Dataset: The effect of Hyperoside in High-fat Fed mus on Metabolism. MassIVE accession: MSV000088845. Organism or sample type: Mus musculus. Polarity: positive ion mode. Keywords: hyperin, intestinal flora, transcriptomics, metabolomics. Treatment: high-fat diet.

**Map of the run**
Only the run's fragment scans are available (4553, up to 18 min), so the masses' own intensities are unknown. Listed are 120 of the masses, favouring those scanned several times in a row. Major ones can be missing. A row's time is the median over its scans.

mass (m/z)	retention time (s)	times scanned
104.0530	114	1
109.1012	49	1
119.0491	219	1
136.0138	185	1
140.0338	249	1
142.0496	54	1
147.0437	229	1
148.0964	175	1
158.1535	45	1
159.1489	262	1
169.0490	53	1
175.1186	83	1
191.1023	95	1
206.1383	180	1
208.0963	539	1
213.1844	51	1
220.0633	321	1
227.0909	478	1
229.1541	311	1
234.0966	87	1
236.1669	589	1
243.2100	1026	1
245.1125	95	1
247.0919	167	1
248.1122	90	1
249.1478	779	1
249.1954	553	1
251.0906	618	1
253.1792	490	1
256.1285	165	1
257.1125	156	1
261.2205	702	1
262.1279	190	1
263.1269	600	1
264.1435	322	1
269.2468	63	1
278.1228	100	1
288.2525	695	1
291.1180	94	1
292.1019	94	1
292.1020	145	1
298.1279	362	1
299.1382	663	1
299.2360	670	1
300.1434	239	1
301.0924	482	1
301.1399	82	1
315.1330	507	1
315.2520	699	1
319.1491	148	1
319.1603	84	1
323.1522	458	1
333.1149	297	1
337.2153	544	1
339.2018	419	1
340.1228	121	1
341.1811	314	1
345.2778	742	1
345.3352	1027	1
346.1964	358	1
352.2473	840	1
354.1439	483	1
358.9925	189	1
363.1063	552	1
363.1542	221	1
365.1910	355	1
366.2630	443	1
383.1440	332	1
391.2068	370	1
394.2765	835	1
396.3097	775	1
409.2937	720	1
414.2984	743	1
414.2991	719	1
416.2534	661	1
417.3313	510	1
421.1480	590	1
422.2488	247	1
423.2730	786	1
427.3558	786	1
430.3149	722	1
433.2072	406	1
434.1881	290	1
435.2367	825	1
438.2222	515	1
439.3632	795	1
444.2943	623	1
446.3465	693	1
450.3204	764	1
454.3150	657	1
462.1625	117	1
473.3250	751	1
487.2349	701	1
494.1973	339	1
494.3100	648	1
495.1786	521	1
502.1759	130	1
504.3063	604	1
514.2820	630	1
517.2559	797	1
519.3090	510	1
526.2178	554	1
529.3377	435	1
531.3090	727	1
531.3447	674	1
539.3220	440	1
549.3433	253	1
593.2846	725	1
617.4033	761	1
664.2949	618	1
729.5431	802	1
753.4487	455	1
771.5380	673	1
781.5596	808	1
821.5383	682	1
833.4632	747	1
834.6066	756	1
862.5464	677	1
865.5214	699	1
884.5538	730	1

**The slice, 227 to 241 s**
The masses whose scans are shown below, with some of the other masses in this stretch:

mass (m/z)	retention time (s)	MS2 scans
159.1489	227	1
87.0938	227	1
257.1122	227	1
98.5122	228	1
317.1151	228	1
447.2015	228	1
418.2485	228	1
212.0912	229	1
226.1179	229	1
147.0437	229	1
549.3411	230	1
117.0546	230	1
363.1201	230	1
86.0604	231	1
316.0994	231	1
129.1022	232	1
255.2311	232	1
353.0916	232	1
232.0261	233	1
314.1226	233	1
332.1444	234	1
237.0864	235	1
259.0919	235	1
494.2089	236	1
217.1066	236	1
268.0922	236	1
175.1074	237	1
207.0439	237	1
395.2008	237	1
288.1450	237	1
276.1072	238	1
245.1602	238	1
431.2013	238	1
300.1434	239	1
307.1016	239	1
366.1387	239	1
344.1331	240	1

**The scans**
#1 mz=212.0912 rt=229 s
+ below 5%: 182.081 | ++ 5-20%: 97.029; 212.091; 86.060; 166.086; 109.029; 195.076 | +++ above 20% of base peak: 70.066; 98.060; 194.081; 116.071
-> Composition C10H14NO4+; not identified further.
Peak formulas, by exact mass:
70.066 C4H8N+
86.060 C4H8NO+
97.029 C5H5O2+
98.060 C5H8NO+
109.029 C6H5O2+
116.071 C5H10NO2+ loss of C5H4O2
166.086 C9H12NO2+ loss of CH2O2
182.081 C9H12NO3+ loss of CH2O
194.081 C10H12NO3+ loss of H2O
212.091 C10H14NO4+ precursor

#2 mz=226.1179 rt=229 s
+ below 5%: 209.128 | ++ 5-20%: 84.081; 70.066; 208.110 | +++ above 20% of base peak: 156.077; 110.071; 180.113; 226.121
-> Ion C10H16N3O3+, likely [M+H]+ of C10H15N3O3; structure open. Class: Carboxylic acids and derivatives.
Peak formulas, by exact mass:
70.066 C4H8N+
84.081 C5H10N+
110.071 C5H8N3+
156.077 C6H10N3O2+ loss of C4H6O
180.113 C9H14N3O+ loss of CH2O2
226.121 C10H16N3O3+ precursor

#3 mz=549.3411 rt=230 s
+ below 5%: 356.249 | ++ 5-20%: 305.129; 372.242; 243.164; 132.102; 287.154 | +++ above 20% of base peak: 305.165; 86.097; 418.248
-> Small ions: 132.102 C6H14NO2+, 86.097 C5H12N+. No formula scored well. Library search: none.

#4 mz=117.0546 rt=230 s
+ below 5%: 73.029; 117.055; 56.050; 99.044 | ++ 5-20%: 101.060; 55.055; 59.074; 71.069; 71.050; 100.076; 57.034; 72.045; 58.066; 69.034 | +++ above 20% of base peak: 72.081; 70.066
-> Small ions: 101.060 C5H9O2+. No formula scored well. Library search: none.

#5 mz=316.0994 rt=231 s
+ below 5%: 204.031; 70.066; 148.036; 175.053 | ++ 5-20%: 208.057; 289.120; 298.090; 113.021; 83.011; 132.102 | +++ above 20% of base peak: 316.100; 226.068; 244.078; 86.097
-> Tentative: N-Acetylmuramic Acid (C11H19NO8, [M+Na]+), CC(=O)NC1C(O)OC(CO)C(O)C1OC(C)C(=O)O, or a close isomer.
Peak formulas, by exact mass:
83.011 C2H4NaO2+
113.021 C3H6NaO3+
148.036 C6H7NNaO2+
208.057 C8H11NNaO4+
226.068 C8H13NNaO5+ loss of C3H6O3
244.078 C8H15NNaO6+ loss of C3H4O2
298.090 C11H17NNaO7+ loss of H2O
316.100 C11H19NNaO8+ precursor

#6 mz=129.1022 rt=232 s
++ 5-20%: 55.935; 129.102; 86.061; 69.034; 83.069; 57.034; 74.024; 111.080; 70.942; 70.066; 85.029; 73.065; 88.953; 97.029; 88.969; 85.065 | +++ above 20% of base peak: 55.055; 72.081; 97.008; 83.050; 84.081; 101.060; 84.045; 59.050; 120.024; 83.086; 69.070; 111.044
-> Best ion formula, uncertain: C6H13N2O+.
Peak formulas, by exact mass:
55.055 C4H7+ loss of C2H6N2O
57.034 C3H5O+ loss of C3H8N2
59.050 C3H7O+ loss of C3H6N2
69.034 C4H5O+ loss of C2H8N2
69.070 C5H9+ loss of CH4N2O
70.066 C4H8N+ loss of C2H5NO
72.081 C4H10N+ loss of C2H3NO
73.065 C4H9O+ loss of C2H4N2
83.050 C5H7O+ loss of CH6N2
84.045 C4H6NO+ loss of C2H7N
84.081 C5H10N+ loss of CH3NO
85.065 C5H9O+ loss of CH4N2
86.061 C4H8NO+ loss of C2H5N
129.102 C6H13N2O+ precursor

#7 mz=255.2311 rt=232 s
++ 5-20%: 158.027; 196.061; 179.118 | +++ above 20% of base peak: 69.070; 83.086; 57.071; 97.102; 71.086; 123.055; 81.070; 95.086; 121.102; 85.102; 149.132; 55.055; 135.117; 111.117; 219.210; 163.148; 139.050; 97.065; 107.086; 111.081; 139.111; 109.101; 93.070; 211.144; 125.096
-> Losses from the precursor: 2 H2O to 219.210. Small ions: 125.096 C8H13O+, 111.117 C8H15+, 111.081 C7H11O+, 109.101 C8H13+, 97.102 C7H13+, 97.065 C6H9O+, 95.086 C7H11+, 85.102 C6H13+, 83.086 C6H11+. No formula scored well. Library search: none.

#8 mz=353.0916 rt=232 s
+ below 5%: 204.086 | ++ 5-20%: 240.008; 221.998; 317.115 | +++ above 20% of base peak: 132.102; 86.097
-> Small ions: 132.102 C6H14NO2+, 86.097 C5H12N+. No formula scored well. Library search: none.

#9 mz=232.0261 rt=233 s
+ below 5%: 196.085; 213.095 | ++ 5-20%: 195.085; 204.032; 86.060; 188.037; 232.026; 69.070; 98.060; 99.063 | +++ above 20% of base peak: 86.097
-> Small ions: 98.060 C5H8NO+, 86.060 C4H8NO+. No formula scored well. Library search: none.

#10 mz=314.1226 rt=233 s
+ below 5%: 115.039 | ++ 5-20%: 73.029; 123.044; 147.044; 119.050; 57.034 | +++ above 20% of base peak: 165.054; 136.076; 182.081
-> Ion C14H20NO7+, likely [M+H]+ of C14H19NO7; structure open. Class: Carboxylic acids and derivatives.
Peak formulas, by exact mass:
57.034 C3H5O+
73.029 C3H5O2+
115.039 C5H7O3+
119.050 C8H7O+
123.044 C7H7O2+
136.076 C8H10NO+
147.044 C9H7O2+
165.054 C9H9O3+
182.081 C9H12NO3+
Ranked candidates for C14H19NO7 [M+H]+:
O=C(O)C(Cc1ccc(O)cc1)NC1OC(CO)C(O)C1O (in silico), p=7%
O=C(O)C(Cc1ccc(O)cc1)NC1OCC(O)C(O)C1O (in silico), p=5%
O=C(O)C(Cc1ccc(O)cc1)NCC1(O)OCC(O)C1O (in silico), p=3%
not listed, p=85%

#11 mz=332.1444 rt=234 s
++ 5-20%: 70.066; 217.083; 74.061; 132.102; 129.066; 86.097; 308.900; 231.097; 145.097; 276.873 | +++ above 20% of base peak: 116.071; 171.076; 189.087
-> Ion C13H22N3O7+, likely [M+H]+ of C13H21N3O7; structure open.
Peak formulas, by exact mass:
70.066 C4H8N+
74.061 C3H8NO+
86.097 C5H12N+
116.071 C5H10NO2+
129.066 C5H9N2O2+
132.102 C6H14NO2+
145.097 C6H13N2O2+
171.076 C7H11N2O3+
189.087 C7H13N2O4+
217.083 C8H13N2O5+
231.097 C9H15N2O5+
Ranked candidates for C13H21N3O7 [M+H]+:
Glu-Ser-Pro, NC(CCC(=O)O)C(=O)NC(CO)C(=O)N1CCCC1C(=O)O, p=52%
not listed, p=48%

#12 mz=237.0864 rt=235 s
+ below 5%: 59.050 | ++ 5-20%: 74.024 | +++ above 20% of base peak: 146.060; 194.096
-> Composition C11H13N2O4+; not identified further.
Peak formulas, by exact mass:
59.050 C3H7O+
74.024 C2H4NO2+
146.060 C9H8NO+ loss of C2H5NO3
Ranked candidates for C11H12N2O4 [M+H]+:
3-(3-hydroxy-2-oxo-2,3-dihydro-1H-indol-3-yl)-alanine, NC(CC1(O)C(=O)Nc2ccccc21)C(=O)O, p=17%
O=C(O)C(Cc1c[nH]c2ccc(O)cc12)NO, p=6%
Formylkynurenine, NC(CC(=O)c1ccccc1NC=O)C(=O)O, p=4%
not listed, p=73%

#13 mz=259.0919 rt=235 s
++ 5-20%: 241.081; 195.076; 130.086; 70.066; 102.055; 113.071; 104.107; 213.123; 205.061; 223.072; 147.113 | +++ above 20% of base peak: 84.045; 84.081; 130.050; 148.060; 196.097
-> Composition C10H15N2O6+; not identified further.
Peak formulas, by exact mass:
70.066 C4H8N+
84.045 C4H6NO+
84.081 C5H10N+
102.055 C4H8NO2+
113.071 C5H9N2O+
130.050 C5H8NO3+
130.086 C6H12NO2+
148.060 C5H10NO4+
195.076 C9H11N2O3+ loss of CH2O2 + H2O
205.061 C10H9N2O3+ loss of 3 H2O
223.072 C10H11N2O4+ loss of 2 H2O
241.081 C10H13N2O5+ loss of H2O

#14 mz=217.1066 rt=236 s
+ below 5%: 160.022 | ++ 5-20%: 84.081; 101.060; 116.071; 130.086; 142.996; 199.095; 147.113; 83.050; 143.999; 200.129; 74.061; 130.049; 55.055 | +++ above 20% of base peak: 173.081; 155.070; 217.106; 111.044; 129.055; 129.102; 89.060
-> Small ions: 173.081 C8H13O4+, 155.070 C8H11O3+, 147.113 C6H15N2O2+, 129.055 C6H9O3+, 111.044 C6H7O2+, 101.060 C5H9O2+, 89.060 C4H9O2+, 84.081 C5H10N+. No formula scored well. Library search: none.

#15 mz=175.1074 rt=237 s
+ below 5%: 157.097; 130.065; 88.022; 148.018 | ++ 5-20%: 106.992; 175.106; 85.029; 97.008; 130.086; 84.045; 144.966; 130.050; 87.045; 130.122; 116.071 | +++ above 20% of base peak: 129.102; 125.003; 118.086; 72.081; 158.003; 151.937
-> Tentatively Gly-Val, CC(C)C(NC(=O)CN)C(=O)O or a related isomer (C7H14N2O3, [M+H]+). Class: Carboxylic acids and derivatives.
Peak formulas, by exact mass:
72.081 C4H10N+
84.045 C4H6NO+ loss of C3H9NO2
85.029 C4H5O2+ loss of C3H10N2O
87.045 C4H7O2+ loss of C3H8N2O
116.071 C5H10NO2+ loss of C2H5NO
118.086 C5H12NO2+ loss of C2H3NO
129.102 C6H13N2O+ loss of CH2O2
130.050 C5H8NO3+ loss of C2H7N
130.086 C6H12NO2+ loss of CH3NO
157.097 C7H13N2O2+ loss of H2O
175.106 C7H15N2O3+ precursor
Ranked candidates for C7H14N2O3 [M+H]+:
Gly-Val, CC(C)C(NC(=O)CN)C(=O)O, p=47%
Glycylnorvaline, CCCC(NC(=O)CN)C(=O)O, p=7%
not listed, p=46%

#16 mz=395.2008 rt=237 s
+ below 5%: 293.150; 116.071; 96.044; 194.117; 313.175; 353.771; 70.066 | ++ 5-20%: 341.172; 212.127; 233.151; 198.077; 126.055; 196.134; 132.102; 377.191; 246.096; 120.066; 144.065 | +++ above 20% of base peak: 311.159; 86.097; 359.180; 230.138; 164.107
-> Losses from the precursor: 2 H2O to 359.180. Candidate ion formulas, none certain: C16H31N2O9+ 0.74. The first would be C16H30N2O9 as [M+H]+. Assuming C16H31N2O9+: assigned product ions: 377.191 C16H29N2O8+, 359.180 C16H27N2O7+, 313.175 C15H25N2O5+, 311.159 C15H23N2O5+, 293.150 C15H21N2O4+, 246.096 C10H16NO6+, 230.138 C11H20NO4+, 212.127 C11H18NO3+, 198.077 C9H12NO4+, 194.117 C11H16NO2+, 164.107 C10H14NO+, 144.065 C6H10NO3+, 132.102 C6H14NO2+, 126.055 C6H8NO2+, 120.066 C4H10NO3+, 116.071 C5H10NO2+, 96.044 C5H6NO+, 86.097 C5H12N+, 70.066 C4H8N+. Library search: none.

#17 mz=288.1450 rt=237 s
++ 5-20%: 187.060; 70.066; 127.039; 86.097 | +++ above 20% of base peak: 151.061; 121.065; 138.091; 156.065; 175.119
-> Candidate ion formulas, none certain: C14H18N5O2+ 0.55. The first would be C14H17N5O2 as [M+H]+. Assuming C14H18N5O2+: fragments: 151.061 C6H7N4O+, 138.091 C8H12NO+, 121.065 C8H9O+, 86.097 C5H12N+, 70.066 C4H8N+. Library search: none.

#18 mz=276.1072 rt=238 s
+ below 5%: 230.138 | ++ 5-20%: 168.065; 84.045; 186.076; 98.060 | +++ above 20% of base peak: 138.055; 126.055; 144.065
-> Composition C11H18NO7+; not identified further.
Peak formulas, by exact mass:
84.045 C4H6NO+
98.060 C5H8NO+
126.055 C6H8NO2+
138.055 C7H8NO2+
144.065 C6H10NO3+
168.065 C8H10NO3+
186.076 C8H12NO4+ loss of C3H6O3

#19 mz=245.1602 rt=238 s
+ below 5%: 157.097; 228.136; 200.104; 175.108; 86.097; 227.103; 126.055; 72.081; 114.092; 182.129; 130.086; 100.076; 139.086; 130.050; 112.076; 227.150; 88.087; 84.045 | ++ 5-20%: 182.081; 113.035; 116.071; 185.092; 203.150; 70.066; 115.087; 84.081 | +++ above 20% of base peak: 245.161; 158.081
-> Ion C10H21N4O3+, likely [M+H]+ of C10H20N4O3; structure open. Class: Carboxylic acids and derivatives.
Peak formulas, by exact mass:
70.066 C4H8N+
72.081 C4H10N+
84.045 C4H6NO+
84.081 C5H10N+
86.097 C5H12N+
88.087 C3H10N3+
100.076 C5H10NO+
112.076 C6H10NO+
113.035 C4H5N2O2+
114.092 C6H12NO+
115.087 C5H11N2O+
116.071 C5H10NO2+
126.055 C6H8NO2+
130.050 C5H8NO3+
130.086 C6H12NO2+
139.086 C7H11N2O+
157.097 C7H13N2O2+ loss of C3H8N2O
158.081 C7H12NO3+ loss of C3H9N3
175.108 C7H15N2O3+ loss of C3H6N2
182.129 C9H16N3O+ loss of CH5NO2
185.092 C8H13N2O3+ loss of C2H8N2
203.150 C8H19N4O2+ loss of C2H2O
227.150 C10H19N4O2+ loss of H2O
245.161 C10H21N4O3+ precursor
Ranked candidates for C10H20N4O3 [M+H]+:
CC(=O)NC(CCCNC(=N)N(C)C)C(=O)O (in silico), p=10%
CN=C(NC)NCCCC(NC(C)=O)C(=O)O (in silico), p=4%
not listed, p=86%

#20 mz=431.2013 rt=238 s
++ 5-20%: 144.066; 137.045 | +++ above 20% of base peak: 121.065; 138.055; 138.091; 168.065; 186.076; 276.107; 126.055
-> Candidate ion formulas, none certain: C19H31N2O9+ 0.79. Assuming C19H31N2O9+: peaks explained: 276.107 C11H18NO7+, 186.076 C8H12NO4+, 168.065 C8H10NO3+, 144.066 C6H10NO3+, 138.091 C8H12NO+, 138.055 C7H8NO2+, 126.055 C6H8NO2+, 121.065 C8H9O+. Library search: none.

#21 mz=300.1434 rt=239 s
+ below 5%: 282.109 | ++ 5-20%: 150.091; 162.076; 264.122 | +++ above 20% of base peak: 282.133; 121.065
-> Ion C14H22NO6+, likely [M+H]+ of C14H21NO6; structure open.
Peak formulas, by exact mass:
121.065 C8H9O+
150.091 C9H12NO+
162.076 C6H12NO4+
264.122 C14H18NO4+ loss of 2 H2O
282.133 C14H20NO5+ loss of H2O
Ranked candidates for C14H21NO6 [M+H]+:
Oc1ccc(CCNCC2(O)OCC(O)C(O)C2O)cc1 (in silico), p=6%
OCC1OC(O)(CNCCc2ccc(O)cc2)C(O)C1O (in silico), p=5%
not listed, p=89%

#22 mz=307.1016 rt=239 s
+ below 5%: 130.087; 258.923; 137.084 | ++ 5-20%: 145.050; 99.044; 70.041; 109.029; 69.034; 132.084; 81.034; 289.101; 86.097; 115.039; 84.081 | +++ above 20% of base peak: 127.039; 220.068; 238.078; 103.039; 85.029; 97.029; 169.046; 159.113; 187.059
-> Composition C12H19O9+; not identified further.
Peak formulas, by exact mass:
69.034 C4H5O+
81.034 C5H5O+
85.029 C4H5O2+
97.029 C5H5O2+
99.044 C5H7O2+
103.039 C4H7O3+
109.029 C6H5O2+
115.039 C5H7O3+
127.039 C6H7O3+
145.050 C6H9O4+
187.059 C8H11O5+

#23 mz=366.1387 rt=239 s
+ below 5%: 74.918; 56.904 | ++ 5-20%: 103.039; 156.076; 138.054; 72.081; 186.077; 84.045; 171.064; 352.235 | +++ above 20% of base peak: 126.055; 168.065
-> Ion C14H24NO10+, likely [M+H]+ of C14H23NO10; structure open.
Peak formulas, by exact mass:
72.081 C4H10N+
84.045 C4H6NO+
103.039 C4H7O3+
126.055 C6H8NO2+
138.054 C7H8NO2+
168.065 C8H10NO3+
186.077 C8H12NO4+

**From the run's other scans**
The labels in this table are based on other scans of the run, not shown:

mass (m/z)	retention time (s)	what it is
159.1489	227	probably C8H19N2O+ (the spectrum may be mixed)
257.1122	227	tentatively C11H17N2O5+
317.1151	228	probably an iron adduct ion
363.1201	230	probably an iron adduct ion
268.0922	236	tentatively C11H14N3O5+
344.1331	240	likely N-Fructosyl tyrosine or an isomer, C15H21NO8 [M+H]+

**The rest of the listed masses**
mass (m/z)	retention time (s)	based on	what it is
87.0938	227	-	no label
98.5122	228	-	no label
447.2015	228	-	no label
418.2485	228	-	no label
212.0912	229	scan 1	C10H14NO4+
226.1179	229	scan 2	probably C10H15N3O3 [M+H]+
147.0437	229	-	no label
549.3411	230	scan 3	no label
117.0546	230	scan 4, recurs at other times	no label (perhaps background, or a peak's tail)
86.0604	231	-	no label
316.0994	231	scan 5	tentatively N-Acetylmuramic Acid or an isomer, C11H19NO8 [M+Na]+
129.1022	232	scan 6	tentatively C6H13N2O+
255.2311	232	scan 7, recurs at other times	no label (perhaps background, or a peak's tail)
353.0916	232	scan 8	no label
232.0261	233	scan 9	no label
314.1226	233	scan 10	probably C14H19NO7 [M+H]+
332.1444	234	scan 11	probably C13H21N3O7 [M+H]+
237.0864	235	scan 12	C11H13N2O4+
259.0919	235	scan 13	C10H15N2O6+
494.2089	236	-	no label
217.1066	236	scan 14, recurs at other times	no label (perhaps background, or a peak's tail)
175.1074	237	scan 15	tentatively Gly-Val or an isomer, C7H14N2O3 [M+H]+
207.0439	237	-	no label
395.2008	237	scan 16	no label
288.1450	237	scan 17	no label
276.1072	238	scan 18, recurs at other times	C11H18NO7+ (perhaps background, or a peak's tail)
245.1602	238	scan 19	probably C10H20N4O3 [M+H]+
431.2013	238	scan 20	no label
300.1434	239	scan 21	probably C14H21NO6 [M+H]+
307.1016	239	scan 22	C12H19O9+
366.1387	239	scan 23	probably C14H23NO10 [M+H]+